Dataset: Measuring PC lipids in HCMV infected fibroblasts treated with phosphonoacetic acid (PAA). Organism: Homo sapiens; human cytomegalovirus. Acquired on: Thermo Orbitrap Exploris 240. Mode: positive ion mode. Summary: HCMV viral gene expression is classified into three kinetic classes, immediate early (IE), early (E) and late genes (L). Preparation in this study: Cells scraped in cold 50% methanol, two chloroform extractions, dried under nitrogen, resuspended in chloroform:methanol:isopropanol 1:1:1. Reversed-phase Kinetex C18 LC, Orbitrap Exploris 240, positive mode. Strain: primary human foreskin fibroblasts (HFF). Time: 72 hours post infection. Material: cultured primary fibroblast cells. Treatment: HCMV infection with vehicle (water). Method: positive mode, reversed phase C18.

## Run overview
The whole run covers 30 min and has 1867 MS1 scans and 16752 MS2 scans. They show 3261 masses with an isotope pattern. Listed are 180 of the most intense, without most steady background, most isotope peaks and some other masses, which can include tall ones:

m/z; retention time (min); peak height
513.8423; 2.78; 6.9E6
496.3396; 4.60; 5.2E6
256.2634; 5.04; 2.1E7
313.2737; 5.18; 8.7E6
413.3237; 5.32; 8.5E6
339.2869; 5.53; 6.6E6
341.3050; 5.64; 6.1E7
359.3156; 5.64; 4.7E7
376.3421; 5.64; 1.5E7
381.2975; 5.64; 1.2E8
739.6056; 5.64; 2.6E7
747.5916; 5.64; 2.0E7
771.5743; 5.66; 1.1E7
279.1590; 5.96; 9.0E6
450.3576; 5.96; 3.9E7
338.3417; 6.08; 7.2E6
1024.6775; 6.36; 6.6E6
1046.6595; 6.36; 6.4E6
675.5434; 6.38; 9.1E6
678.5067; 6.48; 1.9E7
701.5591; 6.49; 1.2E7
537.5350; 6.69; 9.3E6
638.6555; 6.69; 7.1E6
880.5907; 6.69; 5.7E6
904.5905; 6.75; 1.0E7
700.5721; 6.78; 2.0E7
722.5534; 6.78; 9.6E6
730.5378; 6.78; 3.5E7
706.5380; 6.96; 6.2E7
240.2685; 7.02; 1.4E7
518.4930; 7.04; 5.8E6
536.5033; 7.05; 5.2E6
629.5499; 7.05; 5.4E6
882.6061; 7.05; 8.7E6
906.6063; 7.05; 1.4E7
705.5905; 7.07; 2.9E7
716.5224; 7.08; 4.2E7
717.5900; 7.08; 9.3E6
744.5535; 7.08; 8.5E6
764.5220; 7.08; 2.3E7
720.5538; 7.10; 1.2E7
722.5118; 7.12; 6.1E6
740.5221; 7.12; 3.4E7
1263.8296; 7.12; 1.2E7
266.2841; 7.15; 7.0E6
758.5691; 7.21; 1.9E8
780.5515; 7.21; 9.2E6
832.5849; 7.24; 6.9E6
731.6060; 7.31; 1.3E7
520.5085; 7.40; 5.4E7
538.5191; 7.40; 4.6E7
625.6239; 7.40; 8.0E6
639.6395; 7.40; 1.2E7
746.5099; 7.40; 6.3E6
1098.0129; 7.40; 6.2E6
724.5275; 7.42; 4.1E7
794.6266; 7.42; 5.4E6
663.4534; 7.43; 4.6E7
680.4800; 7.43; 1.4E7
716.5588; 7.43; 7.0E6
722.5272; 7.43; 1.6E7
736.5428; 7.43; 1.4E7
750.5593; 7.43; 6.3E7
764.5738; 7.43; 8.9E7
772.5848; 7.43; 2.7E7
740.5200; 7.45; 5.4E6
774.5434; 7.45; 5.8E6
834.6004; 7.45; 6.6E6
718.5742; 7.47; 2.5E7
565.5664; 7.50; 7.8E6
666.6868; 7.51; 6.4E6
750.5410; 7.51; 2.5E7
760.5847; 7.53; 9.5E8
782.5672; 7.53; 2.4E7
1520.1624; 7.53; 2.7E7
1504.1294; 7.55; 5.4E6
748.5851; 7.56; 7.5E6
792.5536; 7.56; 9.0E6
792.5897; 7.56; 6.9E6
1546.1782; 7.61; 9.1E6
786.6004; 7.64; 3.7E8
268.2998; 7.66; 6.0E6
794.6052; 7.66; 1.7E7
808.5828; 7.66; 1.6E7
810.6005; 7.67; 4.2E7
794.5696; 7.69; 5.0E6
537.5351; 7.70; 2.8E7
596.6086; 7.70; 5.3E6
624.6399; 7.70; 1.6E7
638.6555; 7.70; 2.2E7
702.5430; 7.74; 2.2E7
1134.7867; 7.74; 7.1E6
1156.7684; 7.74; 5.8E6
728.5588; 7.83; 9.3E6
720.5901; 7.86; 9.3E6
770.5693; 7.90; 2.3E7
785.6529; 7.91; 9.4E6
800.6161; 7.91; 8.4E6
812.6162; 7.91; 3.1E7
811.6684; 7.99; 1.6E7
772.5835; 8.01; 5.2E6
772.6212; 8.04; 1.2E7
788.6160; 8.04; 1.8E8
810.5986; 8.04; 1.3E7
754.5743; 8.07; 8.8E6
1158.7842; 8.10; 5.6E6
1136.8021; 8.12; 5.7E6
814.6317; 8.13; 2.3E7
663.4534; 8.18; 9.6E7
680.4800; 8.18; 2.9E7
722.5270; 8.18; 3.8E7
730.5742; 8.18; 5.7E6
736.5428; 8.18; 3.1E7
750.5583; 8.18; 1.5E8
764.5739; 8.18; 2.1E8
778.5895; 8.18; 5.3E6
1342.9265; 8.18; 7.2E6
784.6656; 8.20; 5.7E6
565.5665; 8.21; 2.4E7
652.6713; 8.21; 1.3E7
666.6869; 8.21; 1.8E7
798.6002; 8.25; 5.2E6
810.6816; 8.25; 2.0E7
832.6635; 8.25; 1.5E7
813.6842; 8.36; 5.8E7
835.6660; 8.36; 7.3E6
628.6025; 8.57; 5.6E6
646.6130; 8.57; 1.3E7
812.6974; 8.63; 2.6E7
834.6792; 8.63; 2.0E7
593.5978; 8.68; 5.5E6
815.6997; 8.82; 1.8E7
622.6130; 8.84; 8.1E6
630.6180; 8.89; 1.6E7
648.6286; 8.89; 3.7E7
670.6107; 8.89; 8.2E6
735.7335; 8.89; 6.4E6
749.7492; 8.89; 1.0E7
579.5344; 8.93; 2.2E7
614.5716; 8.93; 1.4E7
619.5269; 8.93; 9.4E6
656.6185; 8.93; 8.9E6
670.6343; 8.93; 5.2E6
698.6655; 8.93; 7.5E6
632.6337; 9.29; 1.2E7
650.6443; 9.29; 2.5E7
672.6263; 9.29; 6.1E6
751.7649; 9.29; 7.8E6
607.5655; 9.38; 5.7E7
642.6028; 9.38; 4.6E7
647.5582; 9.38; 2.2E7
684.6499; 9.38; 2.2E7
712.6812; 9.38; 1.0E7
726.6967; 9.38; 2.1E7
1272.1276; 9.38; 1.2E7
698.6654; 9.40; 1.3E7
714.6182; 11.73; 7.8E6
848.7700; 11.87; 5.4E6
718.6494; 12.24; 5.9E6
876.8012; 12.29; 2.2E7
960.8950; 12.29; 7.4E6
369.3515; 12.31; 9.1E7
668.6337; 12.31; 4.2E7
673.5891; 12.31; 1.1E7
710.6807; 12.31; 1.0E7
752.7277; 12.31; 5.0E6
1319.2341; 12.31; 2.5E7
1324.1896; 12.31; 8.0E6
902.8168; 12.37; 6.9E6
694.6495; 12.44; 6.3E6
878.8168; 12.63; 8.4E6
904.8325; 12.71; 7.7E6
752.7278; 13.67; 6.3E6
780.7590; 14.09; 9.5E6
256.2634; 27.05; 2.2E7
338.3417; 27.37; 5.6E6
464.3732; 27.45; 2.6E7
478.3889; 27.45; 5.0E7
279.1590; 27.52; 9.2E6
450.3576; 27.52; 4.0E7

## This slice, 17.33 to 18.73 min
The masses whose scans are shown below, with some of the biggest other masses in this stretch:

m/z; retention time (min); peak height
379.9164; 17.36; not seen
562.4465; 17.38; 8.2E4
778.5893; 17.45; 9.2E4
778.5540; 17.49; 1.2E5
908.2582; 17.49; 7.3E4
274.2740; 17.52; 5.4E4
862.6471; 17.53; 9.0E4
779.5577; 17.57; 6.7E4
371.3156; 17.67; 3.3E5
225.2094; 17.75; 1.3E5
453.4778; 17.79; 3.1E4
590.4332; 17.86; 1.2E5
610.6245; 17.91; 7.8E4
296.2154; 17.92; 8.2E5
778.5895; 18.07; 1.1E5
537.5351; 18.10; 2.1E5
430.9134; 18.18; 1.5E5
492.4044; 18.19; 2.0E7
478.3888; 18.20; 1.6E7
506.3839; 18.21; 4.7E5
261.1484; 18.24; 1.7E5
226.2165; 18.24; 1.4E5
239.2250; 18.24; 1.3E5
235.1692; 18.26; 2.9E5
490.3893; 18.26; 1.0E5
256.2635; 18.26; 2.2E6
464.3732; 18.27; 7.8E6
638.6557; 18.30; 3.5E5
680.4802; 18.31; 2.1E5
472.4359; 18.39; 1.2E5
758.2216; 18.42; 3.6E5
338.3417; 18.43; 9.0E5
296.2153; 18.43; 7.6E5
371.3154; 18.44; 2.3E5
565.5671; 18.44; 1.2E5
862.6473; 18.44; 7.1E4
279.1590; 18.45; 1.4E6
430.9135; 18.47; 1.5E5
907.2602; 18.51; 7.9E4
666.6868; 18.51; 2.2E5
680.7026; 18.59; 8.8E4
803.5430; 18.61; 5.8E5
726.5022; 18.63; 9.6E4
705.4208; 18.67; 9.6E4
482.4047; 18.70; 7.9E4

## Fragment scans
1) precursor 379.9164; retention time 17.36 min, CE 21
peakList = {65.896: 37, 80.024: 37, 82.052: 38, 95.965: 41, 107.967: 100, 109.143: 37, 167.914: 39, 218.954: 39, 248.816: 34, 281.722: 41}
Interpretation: Likely inorganic or metal-containing ion.

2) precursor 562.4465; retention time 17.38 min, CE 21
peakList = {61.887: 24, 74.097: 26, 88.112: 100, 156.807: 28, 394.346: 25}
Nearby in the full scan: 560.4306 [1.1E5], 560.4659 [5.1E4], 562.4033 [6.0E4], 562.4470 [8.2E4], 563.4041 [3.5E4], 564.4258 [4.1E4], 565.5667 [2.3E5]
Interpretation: Candidate ion formulas, none certain: C34H60NO5+ 0.34.

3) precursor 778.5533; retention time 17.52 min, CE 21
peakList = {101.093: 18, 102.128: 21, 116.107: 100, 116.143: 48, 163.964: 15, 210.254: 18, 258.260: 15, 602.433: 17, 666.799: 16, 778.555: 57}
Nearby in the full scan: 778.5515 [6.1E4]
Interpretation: Unassigned.

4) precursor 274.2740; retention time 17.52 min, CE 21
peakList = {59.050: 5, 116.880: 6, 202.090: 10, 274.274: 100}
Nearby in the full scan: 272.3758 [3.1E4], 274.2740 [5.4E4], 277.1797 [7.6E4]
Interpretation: Best ion formula, uncertain: C16H36NO2+.

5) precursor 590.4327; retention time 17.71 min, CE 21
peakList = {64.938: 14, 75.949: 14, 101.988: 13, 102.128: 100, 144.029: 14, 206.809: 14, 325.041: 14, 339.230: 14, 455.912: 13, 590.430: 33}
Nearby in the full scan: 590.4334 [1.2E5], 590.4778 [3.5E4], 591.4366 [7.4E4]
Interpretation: Unassigned.

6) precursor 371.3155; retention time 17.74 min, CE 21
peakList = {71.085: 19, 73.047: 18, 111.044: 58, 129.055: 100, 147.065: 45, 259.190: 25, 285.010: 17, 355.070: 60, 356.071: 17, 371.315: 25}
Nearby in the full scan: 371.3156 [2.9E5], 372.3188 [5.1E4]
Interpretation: [M+H]+ of C22H42O4, probably Di(2-ethylhexyl) adipate, CCCCC(CC)COC(=O)CCCCC(=O)OCC(CC)CCCC. This scan alone may not settle the call.
Candidates for C22H42O4 [M+H]+, with the chance of each:
- 70% Di(2-ethylhexyl) adipate, CCCCC(CC)COC(=O)CCCCC(=O)OCC(CC)CCCC
- 6% Dioctyl adipate, CCCCCCCCOC(=O)CCCCC(=O)OCCCCCCCC
- 24% not listed

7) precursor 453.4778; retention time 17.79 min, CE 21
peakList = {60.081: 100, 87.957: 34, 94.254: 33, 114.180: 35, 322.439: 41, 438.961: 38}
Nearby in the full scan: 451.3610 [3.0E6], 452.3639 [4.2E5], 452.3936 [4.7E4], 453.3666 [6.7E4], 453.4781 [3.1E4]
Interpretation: Best ion formula, uncertain: C29H61N2O+. The spectrum may be mixed.

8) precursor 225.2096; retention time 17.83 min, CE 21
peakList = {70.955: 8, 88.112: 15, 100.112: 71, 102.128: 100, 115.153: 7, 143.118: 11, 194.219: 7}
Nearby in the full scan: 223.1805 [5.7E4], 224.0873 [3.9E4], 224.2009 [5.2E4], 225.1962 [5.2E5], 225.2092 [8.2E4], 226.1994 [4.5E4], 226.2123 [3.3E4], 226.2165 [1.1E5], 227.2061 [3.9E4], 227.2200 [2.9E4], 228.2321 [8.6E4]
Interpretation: Not annotated. The spectrum may be mixed.

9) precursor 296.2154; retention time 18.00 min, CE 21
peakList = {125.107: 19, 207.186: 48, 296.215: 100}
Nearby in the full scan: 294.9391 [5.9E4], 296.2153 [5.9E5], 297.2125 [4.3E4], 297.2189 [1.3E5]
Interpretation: Candidate ion formulas, none certain: C16H30N3S+ 0.88. Under C16H30N3S+: assigned ions: 207.186 C13H23N2+, 125.107 C7H13N2+.

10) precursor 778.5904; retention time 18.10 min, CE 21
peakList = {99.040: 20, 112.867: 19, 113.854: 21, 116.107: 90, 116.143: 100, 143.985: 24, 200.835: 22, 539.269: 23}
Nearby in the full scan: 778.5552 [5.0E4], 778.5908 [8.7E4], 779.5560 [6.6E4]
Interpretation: Unknown.

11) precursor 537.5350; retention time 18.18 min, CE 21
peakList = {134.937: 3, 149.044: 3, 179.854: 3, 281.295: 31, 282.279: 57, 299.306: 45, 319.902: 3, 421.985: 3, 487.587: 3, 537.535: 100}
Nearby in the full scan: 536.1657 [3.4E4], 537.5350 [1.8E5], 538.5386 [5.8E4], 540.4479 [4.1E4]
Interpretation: Fragment formulas: 299.306 C18H39N2O+, 282.279 C18H36NO+. [M+H]+ of C34H68N2O2; probably N-[2-(hexadecanoylamino)ethyl]hexadecanamide, CCCCCCCCCCCCCCCC(=O)NCCNC(=O)CCCCCCCCCCCCCCC or a near isomer. Likely class: Fatty Acyls.

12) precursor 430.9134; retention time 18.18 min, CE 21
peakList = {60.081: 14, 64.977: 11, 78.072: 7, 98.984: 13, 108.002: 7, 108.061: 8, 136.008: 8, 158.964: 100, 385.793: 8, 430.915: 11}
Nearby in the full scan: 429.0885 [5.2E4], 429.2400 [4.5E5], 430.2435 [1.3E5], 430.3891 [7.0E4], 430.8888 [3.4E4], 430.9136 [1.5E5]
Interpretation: Likely salt cluster ion. This scan alone may not settle the call. The spectrum may be mixed.

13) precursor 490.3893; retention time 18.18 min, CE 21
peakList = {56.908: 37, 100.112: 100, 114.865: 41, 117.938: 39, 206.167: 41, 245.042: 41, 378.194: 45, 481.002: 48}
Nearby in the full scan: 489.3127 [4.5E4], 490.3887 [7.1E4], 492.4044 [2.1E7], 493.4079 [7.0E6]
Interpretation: Best ion formula, uncertain: C30H52NO4+. This scan alone may not settle the call. Some main peaks are unassigned, so the spectrum may be mixed.

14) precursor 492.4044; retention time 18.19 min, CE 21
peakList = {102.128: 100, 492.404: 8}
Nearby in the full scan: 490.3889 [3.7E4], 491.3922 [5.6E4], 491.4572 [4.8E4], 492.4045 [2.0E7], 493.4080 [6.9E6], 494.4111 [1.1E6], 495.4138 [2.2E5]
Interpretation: Best ion formula, uncertain: C30H54NO4+. This scan alone may not settle the call.

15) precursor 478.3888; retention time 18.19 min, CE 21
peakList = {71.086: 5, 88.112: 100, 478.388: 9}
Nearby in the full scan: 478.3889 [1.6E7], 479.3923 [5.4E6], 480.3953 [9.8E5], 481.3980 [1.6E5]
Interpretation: Fragment formulas: 88.112 C5H14N+, 71.086 C5H11+. Best ion formula, uncertain: C29H52NO4+.

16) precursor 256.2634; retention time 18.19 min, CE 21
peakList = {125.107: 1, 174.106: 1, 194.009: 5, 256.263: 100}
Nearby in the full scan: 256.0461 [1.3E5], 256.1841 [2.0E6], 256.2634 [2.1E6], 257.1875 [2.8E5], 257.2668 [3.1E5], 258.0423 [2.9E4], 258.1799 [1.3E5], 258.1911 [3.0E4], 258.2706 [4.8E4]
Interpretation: Composition C16H34NO+; not identified further. May be an in-source fragment.

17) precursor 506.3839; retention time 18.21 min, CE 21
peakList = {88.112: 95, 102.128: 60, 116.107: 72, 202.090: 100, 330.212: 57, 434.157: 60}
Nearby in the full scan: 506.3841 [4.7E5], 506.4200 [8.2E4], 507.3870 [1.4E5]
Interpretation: Best ion formula, uncertain: C30H52NO5+. This scan alone may not settle the call.
Candidates for C30H48O5 [M+NH4]+, with the chance of each:
- 14% Asiatic Acid, CC1CCC2(C(=O)O)CCC3(C)C(=CCC4C5(C)CC(O)C(O)C(C)(CO)C5CCC43C)C2C1C
- 86% not listed

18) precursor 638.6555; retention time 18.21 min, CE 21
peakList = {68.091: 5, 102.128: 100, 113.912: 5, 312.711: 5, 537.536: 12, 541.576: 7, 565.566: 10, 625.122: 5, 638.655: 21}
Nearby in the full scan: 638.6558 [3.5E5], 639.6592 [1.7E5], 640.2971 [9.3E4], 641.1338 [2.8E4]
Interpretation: Candidate ion formulas, none certain: C40H84N3O2+ 0.31.

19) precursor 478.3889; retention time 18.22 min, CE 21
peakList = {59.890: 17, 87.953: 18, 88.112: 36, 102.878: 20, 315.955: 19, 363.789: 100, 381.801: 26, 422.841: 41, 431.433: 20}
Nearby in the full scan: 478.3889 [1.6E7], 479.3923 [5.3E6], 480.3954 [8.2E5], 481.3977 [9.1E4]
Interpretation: Best ion formula, uncertain: C29H52NO4+. This scan alone may not settle the call. Some main peaks are unassigned, so the spectrum may be mixed.

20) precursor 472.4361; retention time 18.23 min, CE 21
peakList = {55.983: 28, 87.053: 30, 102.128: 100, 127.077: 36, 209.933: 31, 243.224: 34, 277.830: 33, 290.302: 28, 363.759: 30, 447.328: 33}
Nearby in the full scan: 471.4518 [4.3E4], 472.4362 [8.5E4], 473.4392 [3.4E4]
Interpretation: Best ion formula, uncertain: C28H58NO4+. This scan alone may not settle the call. Some main peaks are unassigned, so the spectrum may be mixed.

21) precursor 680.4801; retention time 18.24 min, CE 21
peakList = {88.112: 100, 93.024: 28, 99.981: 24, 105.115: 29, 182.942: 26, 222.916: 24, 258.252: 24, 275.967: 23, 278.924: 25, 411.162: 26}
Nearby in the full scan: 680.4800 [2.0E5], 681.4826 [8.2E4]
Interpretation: Composition C42H67NO4P+; not identified further. This ion alone may not settle the call. Some main peaks are unassigned, so the spectrum may be mixed.

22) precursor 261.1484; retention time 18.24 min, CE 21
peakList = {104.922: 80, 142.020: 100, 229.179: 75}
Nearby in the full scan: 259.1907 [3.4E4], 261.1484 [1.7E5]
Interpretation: Composition C16H21O3+; not identified further. This ion alone may not settle the call.

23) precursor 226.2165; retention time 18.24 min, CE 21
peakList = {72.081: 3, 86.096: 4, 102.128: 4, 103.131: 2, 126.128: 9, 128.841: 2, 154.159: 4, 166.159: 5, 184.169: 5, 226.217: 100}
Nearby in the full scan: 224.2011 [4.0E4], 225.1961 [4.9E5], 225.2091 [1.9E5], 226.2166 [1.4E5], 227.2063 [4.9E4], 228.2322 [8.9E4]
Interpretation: Best ion formula, uncertain: C14H28NO+.

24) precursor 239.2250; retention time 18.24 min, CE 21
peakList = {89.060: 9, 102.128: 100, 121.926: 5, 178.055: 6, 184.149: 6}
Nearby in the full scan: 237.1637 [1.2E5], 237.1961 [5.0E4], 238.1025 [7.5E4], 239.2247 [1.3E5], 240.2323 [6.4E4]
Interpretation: Not annotated.

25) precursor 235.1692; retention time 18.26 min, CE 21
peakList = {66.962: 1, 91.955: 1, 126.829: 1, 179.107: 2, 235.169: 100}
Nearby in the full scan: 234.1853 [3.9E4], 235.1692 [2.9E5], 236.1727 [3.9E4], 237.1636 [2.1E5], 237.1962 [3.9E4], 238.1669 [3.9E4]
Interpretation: Best ion formula, uncertain: C15H23O2+.

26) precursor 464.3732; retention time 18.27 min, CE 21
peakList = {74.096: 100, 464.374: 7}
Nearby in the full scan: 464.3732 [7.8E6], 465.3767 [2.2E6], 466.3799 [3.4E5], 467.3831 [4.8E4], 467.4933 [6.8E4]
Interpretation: Best ion formula, uncertain: C28H50NO4+.

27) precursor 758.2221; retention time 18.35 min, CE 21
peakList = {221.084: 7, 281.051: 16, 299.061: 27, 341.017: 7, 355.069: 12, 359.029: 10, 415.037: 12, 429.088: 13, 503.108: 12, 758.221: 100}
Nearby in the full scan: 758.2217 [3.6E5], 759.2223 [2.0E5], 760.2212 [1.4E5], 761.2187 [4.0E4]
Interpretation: No confident match or formula.

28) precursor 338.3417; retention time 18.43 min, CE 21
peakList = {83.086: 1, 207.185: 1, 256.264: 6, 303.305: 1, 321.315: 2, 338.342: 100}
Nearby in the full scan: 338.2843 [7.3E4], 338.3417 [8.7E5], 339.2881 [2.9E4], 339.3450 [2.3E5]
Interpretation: Assigned product ions: 321.315 C22H41O+, 303.305 C22H39+, 256.264 C16H34NO+, 83.086 C6H11+. Ion C22H44NO+, likely [M+H]+ of C22H43NO; structure open.

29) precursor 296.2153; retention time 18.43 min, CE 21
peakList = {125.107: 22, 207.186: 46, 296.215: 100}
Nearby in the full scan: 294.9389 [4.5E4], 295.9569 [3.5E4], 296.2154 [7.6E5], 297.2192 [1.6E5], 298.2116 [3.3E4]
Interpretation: Candidate ion formulas, none certain: C16H30N3S+ 0.89. The first would be C16H29N3S as [M+H]+. Under C16H30N3S+: peaks explained: 207.186 C13H23N2+, 125.107 C7H13N2+.

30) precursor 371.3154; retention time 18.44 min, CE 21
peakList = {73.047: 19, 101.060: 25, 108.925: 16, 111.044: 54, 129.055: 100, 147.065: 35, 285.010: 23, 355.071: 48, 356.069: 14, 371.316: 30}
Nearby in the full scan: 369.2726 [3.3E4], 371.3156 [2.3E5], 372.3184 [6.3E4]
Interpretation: [M+H]+ of C22H42O4, probably Di(2-ethylhexyl) adipate, CCCCC(CC)COC(=O)CCCCC(=O)OCC(CC)CCCC. This scan alone may not settle the call.
Candidates for C22H42O4 [M+H]+, with the chance of each:
- 84% Di(2-ethylhexyl) adipate, CCCCC(CC)COC(=O)CCCCC(=O)OCC(CC)CCCC
- 3% Dioctyl adipate, CCCCCCCCOC(=O)CCCCC(=O)OCCCCCCCC
- 13% not listed

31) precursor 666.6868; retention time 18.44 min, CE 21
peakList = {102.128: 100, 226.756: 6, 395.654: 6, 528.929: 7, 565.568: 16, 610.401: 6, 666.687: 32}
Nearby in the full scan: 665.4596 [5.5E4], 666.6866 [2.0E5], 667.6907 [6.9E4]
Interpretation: Candidate ion formulas, none certain: C42H88N3O2+ 0.30.

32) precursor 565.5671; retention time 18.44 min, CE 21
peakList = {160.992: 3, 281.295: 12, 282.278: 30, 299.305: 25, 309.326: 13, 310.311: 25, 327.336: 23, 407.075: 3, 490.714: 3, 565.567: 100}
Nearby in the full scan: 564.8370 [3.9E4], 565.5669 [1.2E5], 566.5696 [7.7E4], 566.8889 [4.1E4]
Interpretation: Assigned ions: 327.336 C20H43N2O+, 310.311 C20H40NO+, 309.326 C20H41N2+, 299.305 C18H39N2O+, 282.278 C18H36NO+, 281.295 C18H37N2+. [M+H]+ of C36H72N2O2; probably N-[2-(hexadecanoylamino)ethyl]octadecanamide, CCCCCCCCCCCCCCCCCC(=O)NCCNC(=O)CCCCCCCCCCCCCCC or a near isomer.

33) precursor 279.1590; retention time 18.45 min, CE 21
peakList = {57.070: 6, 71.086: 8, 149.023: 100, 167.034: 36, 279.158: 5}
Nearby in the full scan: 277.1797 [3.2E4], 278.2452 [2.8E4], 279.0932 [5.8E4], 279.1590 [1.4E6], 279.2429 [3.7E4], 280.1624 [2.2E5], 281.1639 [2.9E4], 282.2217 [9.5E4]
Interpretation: Fragments: 167.034 C8H7O4+, 149.023 C8H5O3+. [M+H]+ of C16H22O4; best candidate, uncertain: MEHP, CCCCC(CC)COC(=O)c1ccccc1C(=O)O. Likely class: Benzene and substituted derivatives.
Candidates for C16H22O4 [M+H]+, with the chance of each:
- 67% MEHP, CCCCC(CC)COC(=O)c1ccccc1C(=O)O
- 4% Octyl hydrogen phthalate, CCCCCCCCOC(=O)c1ccccc1C(=O)O
- 29% not listed

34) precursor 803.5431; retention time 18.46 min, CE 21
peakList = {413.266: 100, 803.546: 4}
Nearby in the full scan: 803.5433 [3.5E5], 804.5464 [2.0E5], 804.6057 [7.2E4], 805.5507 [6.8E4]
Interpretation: Best ion formula, uncertain: C48H76NaO8+.

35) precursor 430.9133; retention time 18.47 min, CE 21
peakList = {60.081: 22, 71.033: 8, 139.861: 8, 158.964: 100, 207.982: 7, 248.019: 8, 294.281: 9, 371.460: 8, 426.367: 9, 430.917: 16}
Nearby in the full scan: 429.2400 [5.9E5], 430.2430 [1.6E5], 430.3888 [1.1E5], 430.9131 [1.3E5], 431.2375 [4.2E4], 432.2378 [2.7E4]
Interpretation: Likely salt cluster ion. This scan alone may not settle the call. The spectrum may be mixed.

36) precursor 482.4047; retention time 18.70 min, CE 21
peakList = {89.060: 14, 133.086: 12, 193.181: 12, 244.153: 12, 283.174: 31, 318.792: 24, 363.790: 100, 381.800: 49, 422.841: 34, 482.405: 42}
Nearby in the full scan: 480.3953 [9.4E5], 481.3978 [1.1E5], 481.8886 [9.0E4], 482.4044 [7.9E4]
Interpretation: Best ion formula, uncertain: C25H56NO7+. The call may need more than this one scan. Some main peaks are unassigned, so the spectrum may be mixed. The spectrum may be mixed.

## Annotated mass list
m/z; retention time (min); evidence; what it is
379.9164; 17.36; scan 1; probably an inorganic or metal-containing ion (not in the survey scan, so doubtful)
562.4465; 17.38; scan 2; unknown
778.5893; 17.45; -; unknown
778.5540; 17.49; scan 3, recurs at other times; unknown (perhaps background, or a peak's tail)
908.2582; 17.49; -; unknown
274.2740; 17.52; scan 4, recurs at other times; tentatively C16H36NO2+ (perhaps background, or a peak's tail)
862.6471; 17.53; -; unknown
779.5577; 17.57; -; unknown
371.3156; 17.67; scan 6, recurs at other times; likely Di(2-ethylhexyl) adipate, C22H42O4 [M+H]+, usually a lab contaminant (perhaps background, or a peak's tail)
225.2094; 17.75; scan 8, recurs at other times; unknown (perhaps background, or a peak's tail)
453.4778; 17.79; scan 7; tentatively C29H61N2O+ (the spectrum may be mixed)
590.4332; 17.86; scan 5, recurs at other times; unknown (perhaps background, or a peak's tail)
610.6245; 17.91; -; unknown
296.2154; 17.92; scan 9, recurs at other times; unknown (perhaps background, or a peak's tail)
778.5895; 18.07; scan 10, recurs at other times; unknown (perhaps background, or a peak's tail)
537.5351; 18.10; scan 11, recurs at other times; likely N-[2-(hexadecanoylamino)ethyl]hexadecanamide or an isomer, C34H68N2O2 [M+H]+, usually a lab contaminant (perhaps background, or a peak's tail)
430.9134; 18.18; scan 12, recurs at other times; probably a salt cluster ion (perhaps background, or a peak's tail)
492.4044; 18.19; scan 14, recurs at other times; tentatively C30H54NO4+ (perhaps background, or a peak's tail)
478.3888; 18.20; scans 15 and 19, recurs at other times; tentatively C29H52NO4+ (perhaps background, or a peak's tail)
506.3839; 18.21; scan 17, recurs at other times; tentatively C30H52NO5+ (perhaps background, or a peak's tail)
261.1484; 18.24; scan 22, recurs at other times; probably C16H21O3+ (perhaps background, or a peak's tail)
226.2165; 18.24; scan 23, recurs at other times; tentatively C14H28NO+ (perhaps background, or a peak's tail)
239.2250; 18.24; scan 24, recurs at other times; unknown (perhaps background, or a peak's tail)
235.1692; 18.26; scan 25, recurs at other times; tentatively C15H23O2+ (perhaps background, or a peak's tail)
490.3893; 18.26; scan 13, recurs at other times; tentatively C30H52NO4+ (the spectrum may be mixed) (perhaps background, or a peak's tail)
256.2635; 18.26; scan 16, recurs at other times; probably C16H34NO+ (perhaps background, or a peak's tail)
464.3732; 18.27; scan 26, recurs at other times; tentatively C28H50NO4+ (perhaps background, or a peak's tail)
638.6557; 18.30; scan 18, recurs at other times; unknown (perhaps background, or a peak's tail)
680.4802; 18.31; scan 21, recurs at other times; probably C42H67NO4P+ (the spectrum may be mixed) (perhaps background, or a peak's tail)
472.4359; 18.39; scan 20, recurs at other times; tentatively C28H58NO4+ (the spectrum may be mixed) (perhaps background, or a peak's tail)
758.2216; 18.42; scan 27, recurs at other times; unknown (perhaps background, or a peak's tail)
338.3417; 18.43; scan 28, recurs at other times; probably C22H43NO [M+H]+ (perhaps background, or a peak's tail)
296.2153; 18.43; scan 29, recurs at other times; unknown (perhaps background, or a peak's tail)
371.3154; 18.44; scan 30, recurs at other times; likely Di(2-ethylhexyl) adipate, C22H42O4 [M+H]+, usually a lab contaminant (perhaps background, or a peak's tail)
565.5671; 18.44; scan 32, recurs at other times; likely N-[2-(hexadecanoylamino)ethyl]octadecanamide or an isomer, C36H72N2O2 [M+H]+, usually a lab contaminant (perhaps background, or a peak's tail)
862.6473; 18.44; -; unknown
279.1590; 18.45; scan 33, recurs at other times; tentatively MEHP, C16H22O4 [M+H]+, usually a lab contaminant (perhaps background, or a peak's tail)
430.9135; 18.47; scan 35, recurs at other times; probably a salt cluster ion (perhaps background, or a peak's tail)
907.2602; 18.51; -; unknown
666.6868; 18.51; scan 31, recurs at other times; unknown (perhaps background, or a peak's tail)
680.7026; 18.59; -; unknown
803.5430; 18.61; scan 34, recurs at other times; tentatively C48H76NaO8+ (perhaps background, or a peak's tail)
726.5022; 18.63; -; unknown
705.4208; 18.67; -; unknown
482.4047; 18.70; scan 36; tentatively C25H56NO7+ (the spectrum may be mixed)